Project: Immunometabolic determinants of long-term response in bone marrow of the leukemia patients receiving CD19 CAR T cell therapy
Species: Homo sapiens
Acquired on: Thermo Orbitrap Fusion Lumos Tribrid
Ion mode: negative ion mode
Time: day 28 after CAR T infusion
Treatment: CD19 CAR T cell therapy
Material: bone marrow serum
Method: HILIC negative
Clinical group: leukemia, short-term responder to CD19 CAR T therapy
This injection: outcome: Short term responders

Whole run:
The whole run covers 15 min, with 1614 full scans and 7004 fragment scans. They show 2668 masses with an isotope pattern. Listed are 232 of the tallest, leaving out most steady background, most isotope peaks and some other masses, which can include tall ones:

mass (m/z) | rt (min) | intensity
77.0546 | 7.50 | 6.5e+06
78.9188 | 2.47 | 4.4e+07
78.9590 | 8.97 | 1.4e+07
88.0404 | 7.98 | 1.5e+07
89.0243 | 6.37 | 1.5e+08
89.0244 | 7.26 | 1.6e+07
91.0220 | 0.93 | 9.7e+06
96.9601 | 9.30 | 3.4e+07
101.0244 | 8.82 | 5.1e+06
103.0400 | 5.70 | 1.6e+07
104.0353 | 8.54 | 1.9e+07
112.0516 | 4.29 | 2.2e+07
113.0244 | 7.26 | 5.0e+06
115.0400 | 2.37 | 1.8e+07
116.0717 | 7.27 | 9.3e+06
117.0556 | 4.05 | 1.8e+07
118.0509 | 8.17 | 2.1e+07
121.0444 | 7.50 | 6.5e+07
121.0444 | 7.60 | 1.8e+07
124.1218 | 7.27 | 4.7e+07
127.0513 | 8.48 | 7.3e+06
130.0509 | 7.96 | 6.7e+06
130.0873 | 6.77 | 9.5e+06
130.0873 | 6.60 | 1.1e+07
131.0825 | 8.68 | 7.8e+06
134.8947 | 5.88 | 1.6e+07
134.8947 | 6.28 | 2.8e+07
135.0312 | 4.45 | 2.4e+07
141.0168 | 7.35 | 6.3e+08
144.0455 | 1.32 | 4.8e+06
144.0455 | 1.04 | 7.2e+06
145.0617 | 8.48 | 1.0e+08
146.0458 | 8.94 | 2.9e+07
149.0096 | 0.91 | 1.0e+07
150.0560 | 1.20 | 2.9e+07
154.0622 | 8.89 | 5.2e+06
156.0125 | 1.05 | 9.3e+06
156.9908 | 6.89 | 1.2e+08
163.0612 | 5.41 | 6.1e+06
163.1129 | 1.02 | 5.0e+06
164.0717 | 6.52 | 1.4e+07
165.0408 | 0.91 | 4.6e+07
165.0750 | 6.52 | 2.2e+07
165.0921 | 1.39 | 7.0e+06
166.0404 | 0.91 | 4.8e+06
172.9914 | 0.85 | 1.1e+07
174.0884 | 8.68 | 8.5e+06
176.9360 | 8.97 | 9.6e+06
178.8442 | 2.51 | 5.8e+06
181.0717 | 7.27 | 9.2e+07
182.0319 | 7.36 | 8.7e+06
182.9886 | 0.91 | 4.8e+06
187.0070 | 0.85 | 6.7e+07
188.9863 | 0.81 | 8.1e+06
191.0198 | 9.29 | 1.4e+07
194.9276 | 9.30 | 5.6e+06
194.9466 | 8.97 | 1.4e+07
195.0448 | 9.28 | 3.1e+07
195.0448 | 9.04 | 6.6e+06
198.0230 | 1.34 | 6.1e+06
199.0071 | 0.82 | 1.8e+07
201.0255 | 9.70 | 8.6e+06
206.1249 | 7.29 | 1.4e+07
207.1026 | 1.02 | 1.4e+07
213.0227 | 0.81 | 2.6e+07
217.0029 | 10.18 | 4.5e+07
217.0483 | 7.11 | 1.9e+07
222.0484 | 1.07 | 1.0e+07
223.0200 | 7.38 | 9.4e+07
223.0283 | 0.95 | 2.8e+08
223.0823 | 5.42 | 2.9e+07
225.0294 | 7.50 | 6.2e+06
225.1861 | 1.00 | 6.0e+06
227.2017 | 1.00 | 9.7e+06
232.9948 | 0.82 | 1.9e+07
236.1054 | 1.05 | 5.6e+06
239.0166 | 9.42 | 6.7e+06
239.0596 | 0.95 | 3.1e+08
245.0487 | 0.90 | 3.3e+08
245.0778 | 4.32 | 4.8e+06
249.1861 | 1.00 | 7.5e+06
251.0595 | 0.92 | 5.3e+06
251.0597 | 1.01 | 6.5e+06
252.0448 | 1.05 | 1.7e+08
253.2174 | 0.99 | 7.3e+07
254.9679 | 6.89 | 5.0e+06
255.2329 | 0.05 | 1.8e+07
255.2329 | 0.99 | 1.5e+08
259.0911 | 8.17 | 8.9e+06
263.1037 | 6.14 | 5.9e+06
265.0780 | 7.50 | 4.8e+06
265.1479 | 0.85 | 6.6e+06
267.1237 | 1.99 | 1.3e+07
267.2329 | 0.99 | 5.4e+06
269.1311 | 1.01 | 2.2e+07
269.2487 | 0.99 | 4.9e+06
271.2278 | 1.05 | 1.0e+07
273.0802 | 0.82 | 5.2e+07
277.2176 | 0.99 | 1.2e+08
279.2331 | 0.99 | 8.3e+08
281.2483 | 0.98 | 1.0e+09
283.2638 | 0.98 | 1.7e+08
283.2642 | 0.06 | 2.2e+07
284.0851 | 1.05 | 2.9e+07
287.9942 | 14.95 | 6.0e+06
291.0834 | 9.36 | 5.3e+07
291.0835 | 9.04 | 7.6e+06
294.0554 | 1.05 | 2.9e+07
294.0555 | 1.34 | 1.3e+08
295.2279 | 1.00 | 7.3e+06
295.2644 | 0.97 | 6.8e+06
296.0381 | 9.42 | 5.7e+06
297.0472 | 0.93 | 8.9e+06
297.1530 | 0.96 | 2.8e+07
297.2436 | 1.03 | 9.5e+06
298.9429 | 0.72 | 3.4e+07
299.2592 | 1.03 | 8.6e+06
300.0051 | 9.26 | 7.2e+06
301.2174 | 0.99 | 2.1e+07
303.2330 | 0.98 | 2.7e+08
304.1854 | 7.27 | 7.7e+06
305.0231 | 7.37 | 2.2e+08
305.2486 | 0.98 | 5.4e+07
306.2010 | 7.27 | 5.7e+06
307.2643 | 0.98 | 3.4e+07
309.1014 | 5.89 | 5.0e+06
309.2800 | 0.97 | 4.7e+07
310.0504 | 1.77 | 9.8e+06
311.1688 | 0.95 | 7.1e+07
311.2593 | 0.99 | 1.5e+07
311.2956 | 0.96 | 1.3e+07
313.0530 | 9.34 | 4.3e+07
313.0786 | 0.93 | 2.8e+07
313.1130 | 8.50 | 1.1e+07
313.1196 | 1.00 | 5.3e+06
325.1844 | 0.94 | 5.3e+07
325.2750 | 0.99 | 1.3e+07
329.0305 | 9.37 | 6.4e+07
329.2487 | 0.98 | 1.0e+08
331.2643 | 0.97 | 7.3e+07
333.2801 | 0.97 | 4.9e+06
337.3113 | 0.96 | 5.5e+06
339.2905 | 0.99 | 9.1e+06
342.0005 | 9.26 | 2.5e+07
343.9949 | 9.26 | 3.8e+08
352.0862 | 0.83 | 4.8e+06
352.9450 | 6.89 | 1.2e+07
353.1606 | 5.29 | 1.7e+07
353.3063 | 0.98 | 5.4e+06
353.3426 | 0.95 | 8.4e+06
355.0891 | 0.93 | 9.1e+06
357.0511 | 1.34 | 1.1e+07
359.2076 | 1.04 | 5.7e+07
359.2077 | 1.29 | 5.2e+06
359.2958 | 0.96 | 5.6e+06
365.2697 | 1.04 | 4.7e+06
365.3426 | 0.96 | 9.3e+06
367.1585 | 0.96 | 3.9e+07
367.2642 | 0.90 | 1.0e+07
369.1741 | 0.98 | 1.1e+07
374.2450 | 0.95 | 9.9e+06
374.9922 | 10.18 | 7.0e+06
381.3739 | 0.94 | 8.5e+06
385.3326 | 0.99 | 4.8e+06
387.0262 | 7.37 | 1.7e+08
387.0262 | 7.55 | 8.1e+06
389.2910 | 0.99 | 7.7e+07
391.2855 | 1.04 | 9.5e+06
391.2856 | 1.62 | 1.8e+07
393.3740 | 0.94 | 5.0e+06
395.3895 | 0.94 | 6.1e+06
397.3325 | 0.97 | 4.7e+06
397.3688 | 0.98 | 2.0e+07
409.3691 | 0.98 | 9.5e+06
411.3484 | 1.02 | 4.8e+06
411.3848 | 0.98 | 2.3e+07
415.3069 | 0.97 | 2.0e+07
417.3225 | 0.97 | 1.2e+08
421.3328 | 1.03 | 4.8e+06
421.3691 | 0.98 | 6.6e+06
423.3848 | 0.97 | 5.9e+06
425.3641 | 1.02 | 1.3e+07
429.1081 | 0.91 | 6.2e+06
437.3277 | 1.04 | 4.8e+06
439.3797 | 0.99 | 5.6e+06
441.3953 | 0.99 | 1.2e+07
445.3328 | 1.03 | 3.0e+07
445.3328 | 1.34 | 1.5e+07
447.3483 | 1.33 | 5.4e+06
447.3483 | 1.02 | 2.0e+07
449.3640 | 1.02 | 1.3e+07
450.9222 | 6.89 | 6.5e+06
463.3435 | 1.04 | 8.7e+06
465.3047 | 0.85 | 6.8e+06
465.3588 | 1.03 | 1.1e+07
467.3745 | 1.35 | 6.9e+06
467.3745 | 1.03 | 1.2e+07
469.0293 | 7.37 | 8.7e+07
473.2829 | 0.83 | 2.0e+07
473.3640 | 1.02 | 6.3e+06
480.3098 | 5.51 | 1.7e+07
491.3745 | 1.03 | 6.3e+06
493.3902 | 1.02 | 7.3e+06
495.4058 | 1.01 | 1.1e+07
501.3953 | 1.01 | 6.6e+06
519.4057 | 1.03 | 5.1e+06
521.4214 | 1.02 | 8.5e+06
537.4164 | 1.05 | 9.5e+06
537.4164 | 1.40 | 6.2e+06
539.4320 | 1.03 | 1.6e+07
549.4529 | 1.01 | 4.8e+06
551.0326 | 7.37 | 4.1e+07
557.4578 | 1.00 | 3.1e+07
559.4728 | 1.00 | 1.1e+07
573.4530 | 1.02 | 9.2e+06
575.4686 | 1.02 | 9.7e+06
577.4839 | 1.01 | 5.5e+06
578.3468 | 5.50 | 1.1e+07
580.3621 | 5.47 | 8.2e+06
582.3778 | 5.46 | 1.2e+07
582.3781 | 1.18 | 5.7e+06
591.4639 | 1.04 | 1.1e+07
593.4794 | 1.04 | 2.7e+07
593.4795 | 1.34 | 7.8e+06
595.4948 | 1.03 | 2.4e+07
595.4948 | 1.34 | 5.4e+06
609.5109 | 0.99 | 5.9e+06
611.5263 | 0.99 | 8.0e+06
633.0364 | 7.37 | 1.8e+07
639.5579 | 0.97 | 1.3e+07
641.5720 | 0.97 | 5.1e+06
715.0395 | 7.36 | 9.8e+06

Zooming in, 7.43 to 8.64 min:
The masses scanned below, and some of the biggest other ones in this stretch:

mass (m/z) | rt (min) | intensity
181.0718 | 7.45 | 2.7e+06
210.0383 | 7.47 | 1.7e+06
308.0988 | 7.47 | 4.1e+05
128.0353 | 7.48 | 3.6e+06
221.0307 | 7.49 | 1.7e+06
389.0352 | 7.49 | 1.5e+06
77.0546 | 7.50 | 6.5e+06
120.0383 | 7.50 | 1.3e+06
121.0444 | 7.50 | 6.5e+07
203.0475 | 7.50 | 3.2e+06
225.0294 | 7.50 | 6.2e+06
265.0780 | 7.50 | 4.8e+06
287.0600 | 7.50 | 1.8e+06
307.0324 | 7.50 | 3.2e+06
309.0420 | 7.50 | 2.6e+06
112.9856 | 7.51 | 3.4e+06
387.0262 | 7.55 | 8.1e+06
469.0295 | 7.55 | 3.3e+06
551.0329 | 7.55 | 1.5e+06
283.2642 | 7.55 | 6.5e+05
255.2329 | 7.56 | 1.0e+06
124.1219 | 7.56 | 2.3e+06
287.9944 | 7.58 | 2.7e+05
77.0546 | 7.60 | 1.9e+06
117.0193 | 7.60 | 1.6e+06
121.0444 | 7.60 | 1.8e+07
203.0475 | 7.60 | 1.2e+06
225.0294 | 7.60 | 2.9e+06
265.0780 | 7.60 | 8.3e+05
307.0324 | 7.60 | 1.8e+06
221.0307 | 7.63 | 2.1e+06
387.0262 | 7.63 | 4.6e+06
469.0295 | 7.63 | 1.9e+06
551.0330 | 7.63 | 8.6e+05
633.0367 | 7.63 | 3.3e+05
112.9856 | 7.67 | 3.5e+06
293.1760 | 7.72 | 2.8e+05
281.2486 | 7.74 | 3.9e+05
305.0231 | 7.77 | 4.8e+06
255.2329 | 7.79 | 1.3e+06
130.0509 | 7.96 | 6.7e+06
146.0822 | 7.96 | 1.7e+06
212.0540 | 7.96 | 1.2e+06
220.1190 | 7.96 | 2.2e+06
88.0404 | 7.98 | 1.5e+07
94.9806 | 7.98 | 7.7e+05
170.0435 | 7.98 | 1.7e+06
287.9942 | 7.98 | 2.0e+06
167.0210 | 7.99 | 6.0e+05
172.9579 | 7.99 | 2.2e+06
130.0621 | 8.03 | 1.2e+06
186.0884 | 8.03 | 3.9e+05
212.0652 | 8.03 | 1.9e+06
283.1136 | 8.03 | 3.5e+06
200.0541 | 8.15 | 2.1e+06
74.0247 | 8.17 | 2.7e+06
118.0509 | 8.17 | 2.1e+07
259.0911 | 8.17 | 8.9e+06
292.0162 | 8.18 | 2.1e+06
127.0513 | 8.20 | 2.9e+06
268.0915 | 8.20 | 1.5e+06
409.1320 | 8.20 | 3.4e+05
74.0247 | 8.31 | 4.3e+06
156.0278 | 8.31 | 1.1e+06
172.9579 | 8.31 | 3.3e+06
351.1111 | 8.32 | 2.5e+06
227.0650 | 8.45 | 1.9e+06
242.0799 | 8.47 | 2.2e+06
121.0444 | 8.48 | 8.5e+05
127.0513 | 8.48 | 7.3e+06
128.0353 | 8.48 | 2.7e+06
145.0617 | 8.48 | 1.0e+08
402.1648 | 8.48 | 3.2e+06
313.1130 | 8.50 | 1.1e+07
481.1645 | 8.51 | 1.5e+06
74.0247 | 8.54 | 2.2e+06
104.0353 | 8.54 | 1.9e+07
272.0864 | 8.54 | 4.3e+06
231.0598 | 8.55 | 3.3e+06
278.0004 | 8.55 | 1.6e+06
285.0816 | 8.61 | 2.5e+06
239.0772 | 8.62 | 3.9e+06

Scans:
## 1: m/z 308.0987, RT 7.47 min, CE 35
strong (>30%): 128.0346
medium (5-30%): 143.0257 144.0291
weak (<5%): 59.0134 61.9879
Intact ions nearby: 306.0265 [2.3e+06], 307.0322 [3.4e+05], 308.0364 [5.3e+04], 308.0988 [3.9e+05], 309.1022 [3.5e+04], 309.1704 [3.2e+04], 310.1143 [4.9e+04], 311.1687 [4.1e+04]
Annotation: Likely formula C11H19NO9 ([M-H]-, ion C11H18NO9-). Confidence 0.92.
Peak formulas, by exact mass: 128.0346 C5H6NO3-; 144.0291 C5H6NO4-
Possible structures for C11H19NO9 [M-H]- (probability): NC(CCC(=O)OC1OC(CO)C(O)C(O)C1O)C(=O)O 21%; NC(CCC(=O)OC(C=O)C(O)C(O)C(O)CO)C(=O)O 5%; NC(CCC(=O)O)C(=O)OCC(O)C(O)C(O)C(O)C=O 5%; none of these 69%

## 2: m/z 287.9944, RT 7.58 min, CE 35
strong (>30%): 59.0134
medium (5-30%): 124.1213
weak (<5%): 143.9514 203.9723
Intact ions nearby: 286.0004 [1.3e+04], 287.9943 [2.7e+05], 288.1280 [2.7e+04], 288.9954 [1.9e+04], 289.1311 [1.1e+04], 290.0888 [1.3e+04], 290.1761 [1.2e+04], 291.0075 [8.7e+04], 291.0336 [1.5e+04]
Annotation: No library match. Ranked ion formulas (unconfirmed): C8H8N3O5P2- 0.34. Low-mass fragments fit 59.0134 C2H3O2-.

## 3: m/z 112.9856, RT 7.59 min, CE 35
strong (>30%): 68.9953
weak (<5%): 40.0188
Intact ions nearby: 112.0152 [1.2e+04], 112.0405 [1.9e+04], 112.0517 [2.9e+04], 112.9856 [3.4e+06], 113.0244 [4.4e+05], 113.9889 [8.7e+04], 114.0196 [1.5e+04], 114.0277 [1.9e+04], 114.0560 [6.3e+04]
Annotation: Tentatively Trifluoroacetic acid, O=C(O)C(F)(F)F or a related isomer (C2HF3O2, [M-H]-). Confidence 0.52. Likely class: Carboxylic acids and derivatives.
Peak formulas, by exact mass: 68.9953 CF3- (CO2 lost)
Possible structures for C2HF3O2 [M-H]- (probability): Trifluoroacetic acid, O=C(O)C(F)(F)F 49%; none of these 51%

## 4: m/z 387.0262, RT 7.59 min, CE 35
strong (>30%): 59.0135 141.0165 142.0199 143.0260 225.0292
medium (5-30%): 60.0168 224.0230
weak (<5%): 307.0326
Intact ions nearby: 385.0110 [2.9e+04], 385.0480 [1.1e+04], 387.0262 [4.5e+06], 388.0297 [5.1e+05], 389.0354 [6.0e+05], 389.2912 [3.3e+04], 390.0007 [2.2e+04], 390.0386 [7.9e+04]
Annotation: Reads as salt cluster ion (C10H15O10Na4-). Confidence 0.86.

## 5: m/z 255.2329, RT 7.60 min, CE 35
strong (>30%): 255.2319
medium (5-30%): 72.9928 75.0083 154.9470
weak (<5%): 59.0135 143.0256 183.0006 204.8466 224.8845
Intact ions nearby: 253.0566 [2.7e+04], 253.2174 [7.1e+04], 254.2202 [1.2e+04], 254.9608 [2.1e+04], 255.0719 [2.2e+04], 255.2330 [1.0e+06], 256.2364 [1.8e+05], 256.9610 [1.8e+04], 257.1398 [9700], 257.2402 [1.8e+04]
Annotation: Composition C16H31O2-; not identified further.

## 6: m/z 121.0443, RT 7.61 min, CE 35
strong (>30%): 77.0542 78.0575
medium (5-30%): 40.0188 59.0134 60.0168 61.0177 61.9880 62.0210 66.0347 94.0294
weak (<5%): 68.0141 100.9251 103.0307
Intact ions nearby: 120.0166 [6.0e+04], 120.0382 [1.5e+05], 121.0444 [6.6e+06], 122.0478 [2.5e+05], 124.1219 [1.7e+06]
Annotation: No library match. No confident formula. Losses from the precursor: CO2 to 77.0542.

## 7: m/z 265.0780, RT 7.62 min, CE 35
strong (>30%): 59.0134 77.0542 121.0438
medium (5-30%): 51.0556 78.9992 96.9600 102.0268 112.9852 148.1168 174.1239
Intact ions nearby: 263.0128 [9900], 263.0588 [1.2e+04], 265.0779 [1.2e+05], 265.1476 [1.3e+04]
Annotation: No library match. No confident formula. Low-mass fragments fit 59.0134 C2H3O2-.

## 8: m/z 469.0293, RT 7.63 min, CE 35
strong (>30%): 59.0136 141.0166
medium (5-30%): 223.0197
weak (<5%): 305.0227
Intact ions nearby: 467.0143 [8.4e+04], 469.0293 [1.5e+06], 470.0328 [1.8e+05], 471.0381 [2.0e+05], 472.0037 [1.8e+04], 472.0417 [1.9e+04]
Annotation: Reads as salt cluster ion (C12H18O12Na5-). Confidence 0.92.

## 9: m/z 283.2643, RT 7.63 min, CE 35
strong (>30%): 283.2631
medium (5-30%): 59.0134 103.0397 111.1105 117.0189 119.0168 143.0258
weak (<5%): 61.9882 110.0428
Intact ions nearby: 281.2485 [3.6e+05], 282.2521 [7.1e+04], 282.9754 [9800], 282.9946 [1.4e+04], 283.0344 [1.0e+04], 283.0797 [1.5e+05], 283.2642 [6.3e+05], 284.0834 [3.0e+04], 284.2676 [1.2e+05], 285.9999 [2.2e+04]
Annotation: Composition C18H35O2-; not identified further.

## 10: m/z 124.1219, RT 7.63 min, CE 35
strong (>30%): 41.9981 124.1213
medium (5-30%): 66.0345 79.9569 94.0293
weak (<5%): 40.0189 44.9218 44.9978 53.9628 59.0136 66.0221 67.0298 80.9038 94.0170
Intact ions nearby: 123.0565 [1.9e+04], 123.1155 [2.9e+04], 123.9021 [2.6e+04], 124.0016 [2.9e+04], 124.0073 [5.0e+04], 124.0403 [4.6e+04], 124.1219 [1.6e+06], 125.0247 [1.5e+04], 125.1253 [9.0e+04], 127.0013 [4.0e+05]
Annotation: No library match. No confident formula.

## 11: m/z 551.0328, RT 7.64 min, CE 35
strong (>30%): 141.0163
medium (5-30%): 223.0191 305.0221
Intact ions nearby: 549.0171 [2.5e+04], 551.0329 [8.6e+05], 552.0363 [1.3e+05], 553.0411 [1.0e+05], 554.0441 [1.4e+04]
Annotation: Reads as salt cluster ion (C14H21O14Na6-). Confidence 0.94.

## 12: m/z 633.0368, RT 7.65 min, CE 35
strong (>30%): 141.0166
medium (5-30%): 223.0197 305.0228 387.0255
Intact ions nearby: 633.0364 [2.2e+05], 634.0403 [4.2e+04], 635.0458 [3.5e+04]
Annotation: Reads as salt cluster ion (C16H24O16Na7-). Confidence 0.73.

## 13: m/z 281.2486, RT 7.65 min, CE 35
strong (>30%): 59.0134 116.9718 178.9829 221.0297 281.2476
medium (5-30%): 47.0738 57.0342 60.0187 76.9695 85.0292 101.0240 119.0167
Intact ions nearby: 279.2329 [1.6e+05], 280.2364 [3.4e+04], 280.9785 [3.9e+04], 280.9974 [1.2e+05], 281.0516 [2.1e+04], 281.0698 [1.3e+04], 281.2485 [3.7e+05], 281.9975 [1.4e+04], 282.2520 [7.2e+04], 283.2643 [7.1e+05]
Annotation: Probably FA 18:1, C18H34O2, as [M-H]-.

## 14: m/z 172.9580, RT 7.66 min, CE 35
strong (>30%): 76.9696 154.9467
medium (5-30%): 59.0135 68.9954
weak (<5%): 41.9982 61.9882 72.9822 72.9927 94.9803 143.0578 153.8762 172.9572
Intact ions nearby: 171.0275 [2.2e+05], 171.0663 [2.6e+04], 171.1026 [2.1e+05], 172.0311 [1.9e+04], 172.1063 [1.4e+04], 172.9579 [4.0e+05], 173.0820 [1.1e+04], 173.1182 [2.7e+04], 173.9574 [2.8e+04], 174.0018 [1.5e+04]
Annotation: Likely inorganic or metal-containing ion. Confidence 0.80.

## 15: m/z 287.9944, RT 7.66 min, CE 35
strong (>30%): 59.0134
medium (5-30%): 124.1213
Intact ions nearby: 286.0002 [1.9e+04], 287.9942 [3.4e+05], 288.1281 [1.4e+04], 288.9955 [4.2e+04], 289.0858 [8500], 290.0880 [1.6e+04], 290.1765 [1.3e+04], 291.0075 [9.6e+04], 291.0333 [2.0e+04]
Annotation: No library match. Ranked ion formulas (unconfirmed): C8H8N3O5P2- 0.33. Low-mass fragments fit 59.0134 C2H3O2-.

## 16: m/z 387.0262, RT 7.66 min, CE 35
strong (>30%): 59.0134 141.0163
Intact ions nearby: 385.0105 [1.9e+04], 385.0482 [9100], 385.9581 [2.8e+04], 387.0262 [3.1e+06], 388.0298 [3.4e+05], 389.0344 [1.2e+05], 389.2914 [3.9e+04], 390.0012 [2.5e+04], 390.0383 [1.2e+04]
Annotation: Reads as salt cluster ion (C10H15O10Na4-). Confidence 0.86.

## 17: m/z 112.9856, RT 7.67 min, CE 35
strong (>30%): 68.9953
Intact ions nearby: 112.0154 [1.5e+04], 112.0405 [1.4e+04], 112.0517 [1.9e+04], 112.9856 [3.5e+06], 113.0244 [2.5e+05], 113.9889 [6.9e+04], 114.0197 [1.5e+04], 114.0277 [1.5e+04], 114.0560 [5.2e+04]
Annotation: [M-H]- of C2HF3O2, probably Trifluoroacetic acid, O=C(O)C(F)(F)F. Confidence 0.76. Likely class: Carboxylic acids and derivatives.
Peak formulas, by exact mass: 68.9953 CF3- (CO2 lost)
Possible structures for C2HF3O2 [M-H]- (probability): Trifluoroacetic acid, O=C(O)C(F)(F)F 76%; none of these 24%

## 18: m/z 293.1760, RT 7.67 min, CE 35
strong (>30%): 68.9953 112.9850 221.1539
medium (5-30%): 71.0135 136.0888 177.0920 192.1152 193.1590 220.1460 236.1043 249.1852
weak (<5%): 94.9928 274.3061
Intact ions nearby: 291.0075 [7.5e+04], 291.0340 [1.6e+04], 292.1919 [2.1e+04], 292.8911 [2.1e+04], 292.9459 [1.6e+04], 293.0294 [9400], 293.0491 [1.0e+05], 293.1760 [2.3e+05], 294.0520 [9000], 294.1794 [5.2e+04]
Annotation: Likely formula C17H26O4 ([M-H]-, ion C17H25O4-). Some main peaks are unassigned, so the spectrum may be mixed.

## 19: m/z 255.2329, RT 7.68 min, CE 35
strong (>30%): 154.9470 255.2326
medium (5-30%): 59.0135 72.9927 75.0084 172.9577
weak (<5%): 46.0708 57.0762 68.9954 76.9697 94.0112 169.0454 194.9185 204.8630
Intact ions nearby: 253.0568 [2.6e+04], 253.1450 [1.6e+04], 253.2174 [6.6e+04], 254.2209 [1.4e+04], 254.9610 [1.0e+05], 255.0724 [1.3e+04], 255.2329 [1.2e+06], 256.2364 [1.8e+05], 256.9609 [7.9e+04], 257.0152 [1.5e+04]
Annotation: Likely formula C16H32O2 ([M-H]-, ion C16H31O2-).

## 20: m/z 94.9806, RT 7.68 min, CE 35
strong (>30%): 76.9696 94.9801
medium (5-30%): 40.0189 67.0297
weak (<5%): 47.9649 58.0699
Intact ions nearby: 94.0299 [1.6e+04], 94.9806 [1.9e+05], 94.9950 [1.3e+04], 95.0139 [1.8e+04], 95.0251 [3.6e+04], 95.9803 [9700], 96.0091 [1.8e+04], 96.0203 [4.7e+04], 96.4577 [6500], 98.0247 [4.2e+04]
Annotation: Likely inorganic or metal-containing ion. A better scan would help confirm this. Confidence 0.78.

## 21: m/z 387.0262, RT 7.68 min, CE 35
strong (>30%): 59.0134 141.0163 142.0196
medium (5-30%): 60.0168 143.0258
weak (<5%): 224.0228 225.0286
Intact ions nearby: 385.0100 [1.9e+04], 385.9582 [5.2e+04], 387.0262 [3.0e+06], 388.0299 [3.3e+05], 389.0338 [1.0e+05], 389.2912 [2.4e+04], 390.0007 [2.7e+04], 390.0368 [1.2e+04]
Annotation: Reads as salt cluster ion (C10H15O10Na4-). Confidence 0.86.

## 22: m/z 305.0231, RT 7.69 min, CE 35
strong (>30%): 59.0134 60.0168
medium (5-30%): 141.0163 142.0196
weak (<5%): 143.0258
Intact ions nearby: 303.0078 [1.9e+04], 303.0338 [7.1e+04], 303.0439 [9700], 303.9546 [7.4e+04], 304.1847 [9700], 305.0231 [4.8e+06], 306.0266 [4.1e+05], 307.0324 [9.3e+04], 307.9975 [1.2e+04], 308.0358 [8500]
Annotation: Reads as salt cluster ion (C8H12O8Na3-). Confidence 0.96.

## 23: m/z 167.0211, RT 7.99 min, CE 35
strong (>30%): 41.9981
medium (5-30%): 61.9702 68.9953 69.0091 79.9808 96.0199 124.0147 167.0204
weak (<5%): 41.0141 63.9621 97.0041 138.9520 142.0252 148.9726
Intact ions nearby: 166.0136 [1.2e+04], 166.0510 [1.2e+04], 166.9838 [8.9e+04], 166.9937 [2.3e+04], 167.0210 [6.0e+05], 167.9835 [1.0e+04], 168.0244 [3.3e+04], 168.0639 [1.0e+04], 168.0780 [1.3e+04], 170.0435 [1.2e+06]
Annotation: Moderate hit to Uric acid, Oc1nc(O)c2nc(O)[nH]c2n1; C5H4N4O3 as [M-H]-. The formula is firmer than the structure. (Organoheterocyclic compounds / Imidazopyrimidines).
Peak formulas, by exact mass: 41.9981 CNO-; 69.0091 C2HN2O- (C3H2N2O2 lost); 96.0199 C3H2N3O- (C2HNO2 lost); 97.0041 C3HN2O2- (C2H2N2O lost); 124.0147 C4H2N3O2- (HNCO lost); 167.0204 C5H3N4O3- (precursor)

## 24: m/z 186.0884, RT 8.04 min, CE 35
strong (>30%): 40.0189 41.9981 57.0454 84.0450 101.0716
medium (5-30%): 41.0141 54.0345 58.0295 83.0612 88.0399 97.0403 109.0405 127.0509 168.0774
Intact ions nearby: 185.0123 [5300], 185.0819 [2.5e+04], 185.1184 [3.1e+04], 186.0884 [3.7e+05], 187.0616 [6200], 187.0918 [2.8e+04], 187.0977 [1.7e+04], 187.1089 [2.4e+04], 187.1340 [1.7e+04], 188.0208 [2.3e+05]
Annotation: Likely formula C7H13N3O3 ([M-H]-, ion C7H12N3O3-). Confidence 0.99. Likely class: Carboxylic acids and derivatives.
Peak formulas, by exact mass: 40.0189 C2H2N-; 41.9981 CNO-; 54.0345 C3H4N-; 57.0454 C2H5N2-; 58.0295 C2H4NO-; 83.0612 C4H7N2-; 84.0450 C4H6NO-; 88.0399 C3H6NO2- (C4H6N2O lost); 97.0403 C4H5N2O- (C3H7NO2 lost); 101.0716 C4H9N2O- (C3H3NO2 lost); 109.0405 C5H5N2O- (C2H7NO2 lost); 127.0509 C5H7N2O2- (C2H5NO lost); 168.0774 C7H10N3O2- (H2O lost)
Possible structures for C7H13N3O3 [M-H]- (probability): 5-amino-2-(1-aminoethylideneamino)-5-oxopentanoic acid, CC(N)=NC(CCC(N)=O)C(=O)O 8%; CC(=N)NC(=O)CCC(N)C(=O)O (in silico) 6%; CC(N)=NCC(=O)NC(C)C(=O)O (in silico) 3%; none of these 83%

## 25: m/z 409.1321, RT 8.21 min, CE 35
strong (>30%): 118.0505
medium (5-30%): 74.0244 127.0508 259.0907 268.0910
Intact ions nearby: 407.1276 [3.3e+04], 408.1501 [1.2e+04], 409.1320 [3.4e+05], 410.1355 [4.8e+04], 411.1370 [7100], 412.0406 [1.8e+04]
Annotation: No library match. No confident formula. Low-mass fragments fit 127.0508 C5H7N2O2-, 118.0505 C4H8NO3-, 74.0244 C2H4NO2-. Commonly read as 74.0244 (glycinate), though other structures fit.

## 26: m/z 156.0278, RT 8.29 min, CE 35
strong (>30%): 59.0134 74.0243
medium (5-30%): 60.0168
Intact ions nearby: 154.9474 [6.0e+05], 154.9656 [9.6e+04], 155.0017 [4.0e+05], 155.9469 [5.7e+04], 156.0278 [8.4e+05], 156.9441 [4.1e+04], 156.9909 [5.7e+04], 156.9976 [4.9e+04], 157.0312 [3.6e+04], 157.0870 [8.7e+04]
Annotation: Composition C4H7NNaO4-; not identified further. This ion alone may not settle the call. Confidence 0.90.
Peak formulas, by exact mass: 59.0134 C2H3O2- (C2H4NNaO2 lost); 74.0243 C2H4NO2- (C2H3NaO2 lost)

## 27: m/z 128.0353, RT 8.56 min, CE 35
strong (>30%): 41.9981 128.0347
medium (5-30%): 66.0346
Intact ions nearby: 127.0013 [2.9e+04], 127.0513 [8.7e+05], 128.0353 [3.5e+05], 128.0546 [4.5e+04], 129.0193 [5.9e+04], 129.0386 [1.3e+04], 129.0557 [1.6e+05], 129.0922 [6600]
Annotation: Composition C5H6NO3-; not identified further. A better scan would help confirm this. Confidence 0.93.
Peak formulas, by exact mass: 41.9981 CNO- (C4H6O2 lost); 66.0346 C4H4N- (CH2O3 lost); 128.0347 C5H6NO3- (precursor)

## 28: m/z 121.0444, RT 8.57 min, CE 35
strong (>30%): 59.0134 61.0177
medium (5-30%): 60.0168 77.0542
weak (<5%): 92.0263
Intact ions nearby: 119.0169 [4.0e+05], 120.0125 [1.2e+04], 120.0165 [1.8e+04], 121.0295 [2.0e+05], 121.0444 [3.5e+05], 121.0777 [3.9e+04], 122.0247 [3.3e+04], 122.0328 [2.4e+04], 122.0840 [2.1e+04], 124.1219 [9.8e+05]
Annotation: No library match. No confident formula. Losses from the precursor: CO2 to 77.0542.

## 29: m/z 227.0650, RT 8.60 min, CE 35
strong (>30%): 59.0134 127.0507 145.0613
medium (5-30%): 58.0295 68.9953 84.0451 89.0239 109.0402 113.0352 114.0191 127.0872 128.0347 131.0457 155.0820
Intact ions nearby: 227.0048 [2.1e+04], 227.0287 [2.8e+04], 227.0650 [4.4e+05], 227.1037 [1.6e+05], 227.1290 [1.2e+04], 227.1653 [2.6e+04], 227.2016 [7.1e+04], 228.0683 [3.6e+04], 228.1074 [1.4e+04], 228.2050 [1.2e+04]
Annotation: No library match. No confident formula. Low-mass fragments fit 155.0820 C7H11N2O2-, 145.0613 C5H9N2O3-, 128.0347 C5H6NO3-, 127.0872 C6H11N2O-, 127.0507 C5H7N2O2-, 114.0191 C4H4NO3-, 113.0352 C4H5N2O2-, 109.0402 C5H5N2O-, 89.0239 C3H5O3-, 84.0451 C4H6NO-, 59.0134 C2H3O2-, 58.0295 C2H4NO-. Commonly read as 89.0239 (lactate), though other structures fit.

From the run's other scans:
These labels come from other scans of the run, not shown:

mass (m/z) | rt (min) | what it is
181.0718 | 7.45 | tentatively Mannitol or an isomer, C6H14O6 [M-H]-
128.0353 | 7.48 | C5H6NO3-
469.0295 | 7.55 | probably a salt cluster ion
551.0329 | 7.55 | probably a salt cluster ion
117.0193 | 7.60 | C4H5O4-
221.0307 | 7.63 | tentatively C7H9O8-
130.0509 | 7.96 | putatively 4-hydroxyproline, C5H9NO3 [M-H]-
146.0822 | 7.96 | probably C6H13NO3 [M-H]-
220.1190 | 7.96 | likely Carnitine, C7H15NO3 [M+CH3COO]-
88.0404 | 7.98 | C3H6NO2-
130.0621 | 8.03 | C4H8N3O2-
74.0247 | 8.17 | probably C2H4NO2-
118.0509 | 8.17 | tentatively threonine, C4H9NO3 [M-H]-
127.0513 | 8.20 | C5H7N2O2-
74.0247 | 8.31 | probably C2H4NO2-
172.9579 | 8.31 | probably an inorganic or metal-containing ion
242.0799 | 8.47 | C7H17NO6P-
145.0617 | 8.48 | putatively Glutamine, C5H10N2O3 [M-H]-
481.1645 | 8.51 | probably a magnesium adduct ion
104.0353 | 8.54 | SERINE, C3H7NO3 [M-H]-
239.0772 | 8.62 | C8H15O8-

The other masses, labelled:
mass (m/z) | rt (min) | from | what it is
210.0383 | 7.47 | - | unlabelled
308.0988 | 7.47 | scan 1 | probably C11H19NO9 [M-H]-
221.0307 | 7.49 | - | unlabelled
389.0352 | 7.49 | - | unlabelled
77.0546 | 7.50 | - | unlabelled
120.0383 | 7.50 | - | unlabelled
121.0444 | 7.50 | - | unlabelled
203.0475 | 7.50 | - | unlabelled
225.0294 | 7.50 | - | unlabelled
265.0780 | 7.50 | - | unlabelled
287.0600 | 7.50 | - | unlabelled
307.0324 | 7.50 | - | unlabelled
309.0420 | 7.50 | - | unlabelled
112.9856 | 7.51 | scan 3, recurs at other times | tentatively Trifluoroacetic acid or an isomer, C2HF3O2 [M-H]-, usually a lab contaminant (perhaps background, or a peak's tail)
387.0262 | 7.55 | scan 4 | probably a salt cluster ion
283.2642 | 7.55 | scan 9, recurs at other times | probably C18H35O2- (perhaps background, or a peak's tail)
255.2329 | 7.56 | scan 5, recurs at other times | probably C16H31O2- (perhaps background, or a peak's tail)
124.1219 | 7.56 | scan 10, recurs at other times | unlabelled (perhaps background, or a peak's tail)
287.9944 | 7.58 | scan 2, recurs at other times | unlabelled (perhaps background, or a peak's tail)
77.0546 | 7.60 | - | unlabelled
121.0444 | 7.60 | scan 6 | unlabelled
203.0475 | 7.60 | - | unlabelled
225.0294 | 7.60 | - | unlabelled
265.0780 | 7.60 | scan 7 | unlabelled
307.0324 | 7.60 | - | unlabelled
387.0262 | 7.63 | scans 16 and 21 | probably a salt cluster ion
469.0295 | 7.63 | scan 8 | probably a salt cluster ion
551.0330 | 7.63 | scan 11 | probably a salt cluster ion
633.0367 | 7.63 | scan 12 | probably a salt cluster ion
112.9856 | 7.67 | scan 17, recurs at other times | likely Trifluoroacetic acid, C2HF3O2 [M-H]-, usually a lab contaminant (perhaps background, or a peak's tail)
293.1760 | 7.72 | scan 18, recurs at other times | probably C17H26O4 [M-H]- (the spectrum may be mixed) (perhaps background, or a peak's tail)
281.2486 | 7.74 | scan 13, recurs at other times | likely FA 18:1, C18H34O2 [M-H]- (perhaps background, or a peak's tail)
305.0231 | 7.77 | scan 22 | probably a salt cluster ion
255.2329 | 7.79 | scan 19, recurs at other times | probably C16H32O2 [M-H]- (perhaps background, or a peak's tail)
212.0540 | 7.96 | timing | probably [M-H+CH3COONa]- of the molecule that gives 130.0509 (putatively 4-hydroxyproline)
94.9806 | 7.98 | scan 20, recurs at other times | probably an inorganic or metal-containing ion (perhaps background, or a peak's tail)
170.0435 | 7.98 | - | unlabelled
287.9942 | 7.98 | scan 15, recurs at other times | unlabelled (perhaps background, or a peak's tail)
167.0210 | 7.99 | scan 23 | tentatively Uric acid or an isomer, C5H4N4O3 [M-H]-
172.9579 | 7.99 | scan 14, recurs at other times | probably an inorganic or metal-containing ion (perhaps background, or a peak's tail)
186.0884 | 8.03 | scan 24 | probably C7H13N3O3 [M-H]-
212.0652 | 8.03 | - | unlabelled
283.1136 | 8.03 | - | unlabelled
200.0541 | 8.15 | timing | probably [M-H+CH3COONa]- of the molecule that gives 118.0509 (tentatively threonine)
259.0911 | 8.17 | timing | probably [2M+Na-2H]- of the molecule that gives 118.0509 (tentatively threonine)
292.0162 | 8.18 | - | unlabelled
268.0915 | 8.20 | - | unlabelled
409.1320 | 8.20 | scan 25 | unlabelled
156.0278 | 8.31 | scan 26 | probably C4H7NNaO4-
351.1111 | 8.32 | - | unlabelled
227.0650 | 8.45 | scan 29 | unlabelled
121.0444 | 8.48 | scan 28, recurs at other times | unlabelled (perhaps background, or a peak's tail)
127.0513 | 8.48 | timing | probably [M-H-H2O]- of the molecule that gives 145.0617 (putatively Glutamine)
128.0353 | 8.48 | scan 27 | probably C5H6NO3-
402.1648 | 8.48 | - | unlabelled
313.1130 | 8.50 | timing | probably [2M+Na-2H]- of the molecule that gives 145.0617 (putatively Glutamine)
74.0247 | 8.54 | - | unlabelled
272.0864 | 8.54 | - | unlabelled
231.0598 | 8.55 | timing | probably [2M+Na-2H]- of the molecule that gives 104.0353 (SERINE)
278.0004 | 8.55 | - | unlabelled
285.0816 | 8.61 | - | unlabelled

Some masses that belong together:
- At 7.96 min, 2 masses probably come from one molecule, putatively 4-hydroxyproline (C5H9NO3): 130.0509 [M-H]- and 212.0540 [M-H+CH3COONa]-.
- At 8.17 min, 3 masses probably come from one molecule, tentatively threonine (C4H9NO3): 118.0509 [M-H]-, 200.0541 [M-H+CH3COONa]- and 259.0911 [2M+Na-2H]-.
- At 8.48 min, 3 masses probably come from one molecule, putatively Glutamine (C5H10N2O3): 145.0617 [M-H]-, 127.0513 [M-H-H2O]- and 313.1130 [2M+Na-2H]-.
- At 8.54 min, 2 masses probably come from one molecule, SERINE (C3H7NO3): 104.0353 [M-H]- and 231.0598 [2M+Na-2H]-.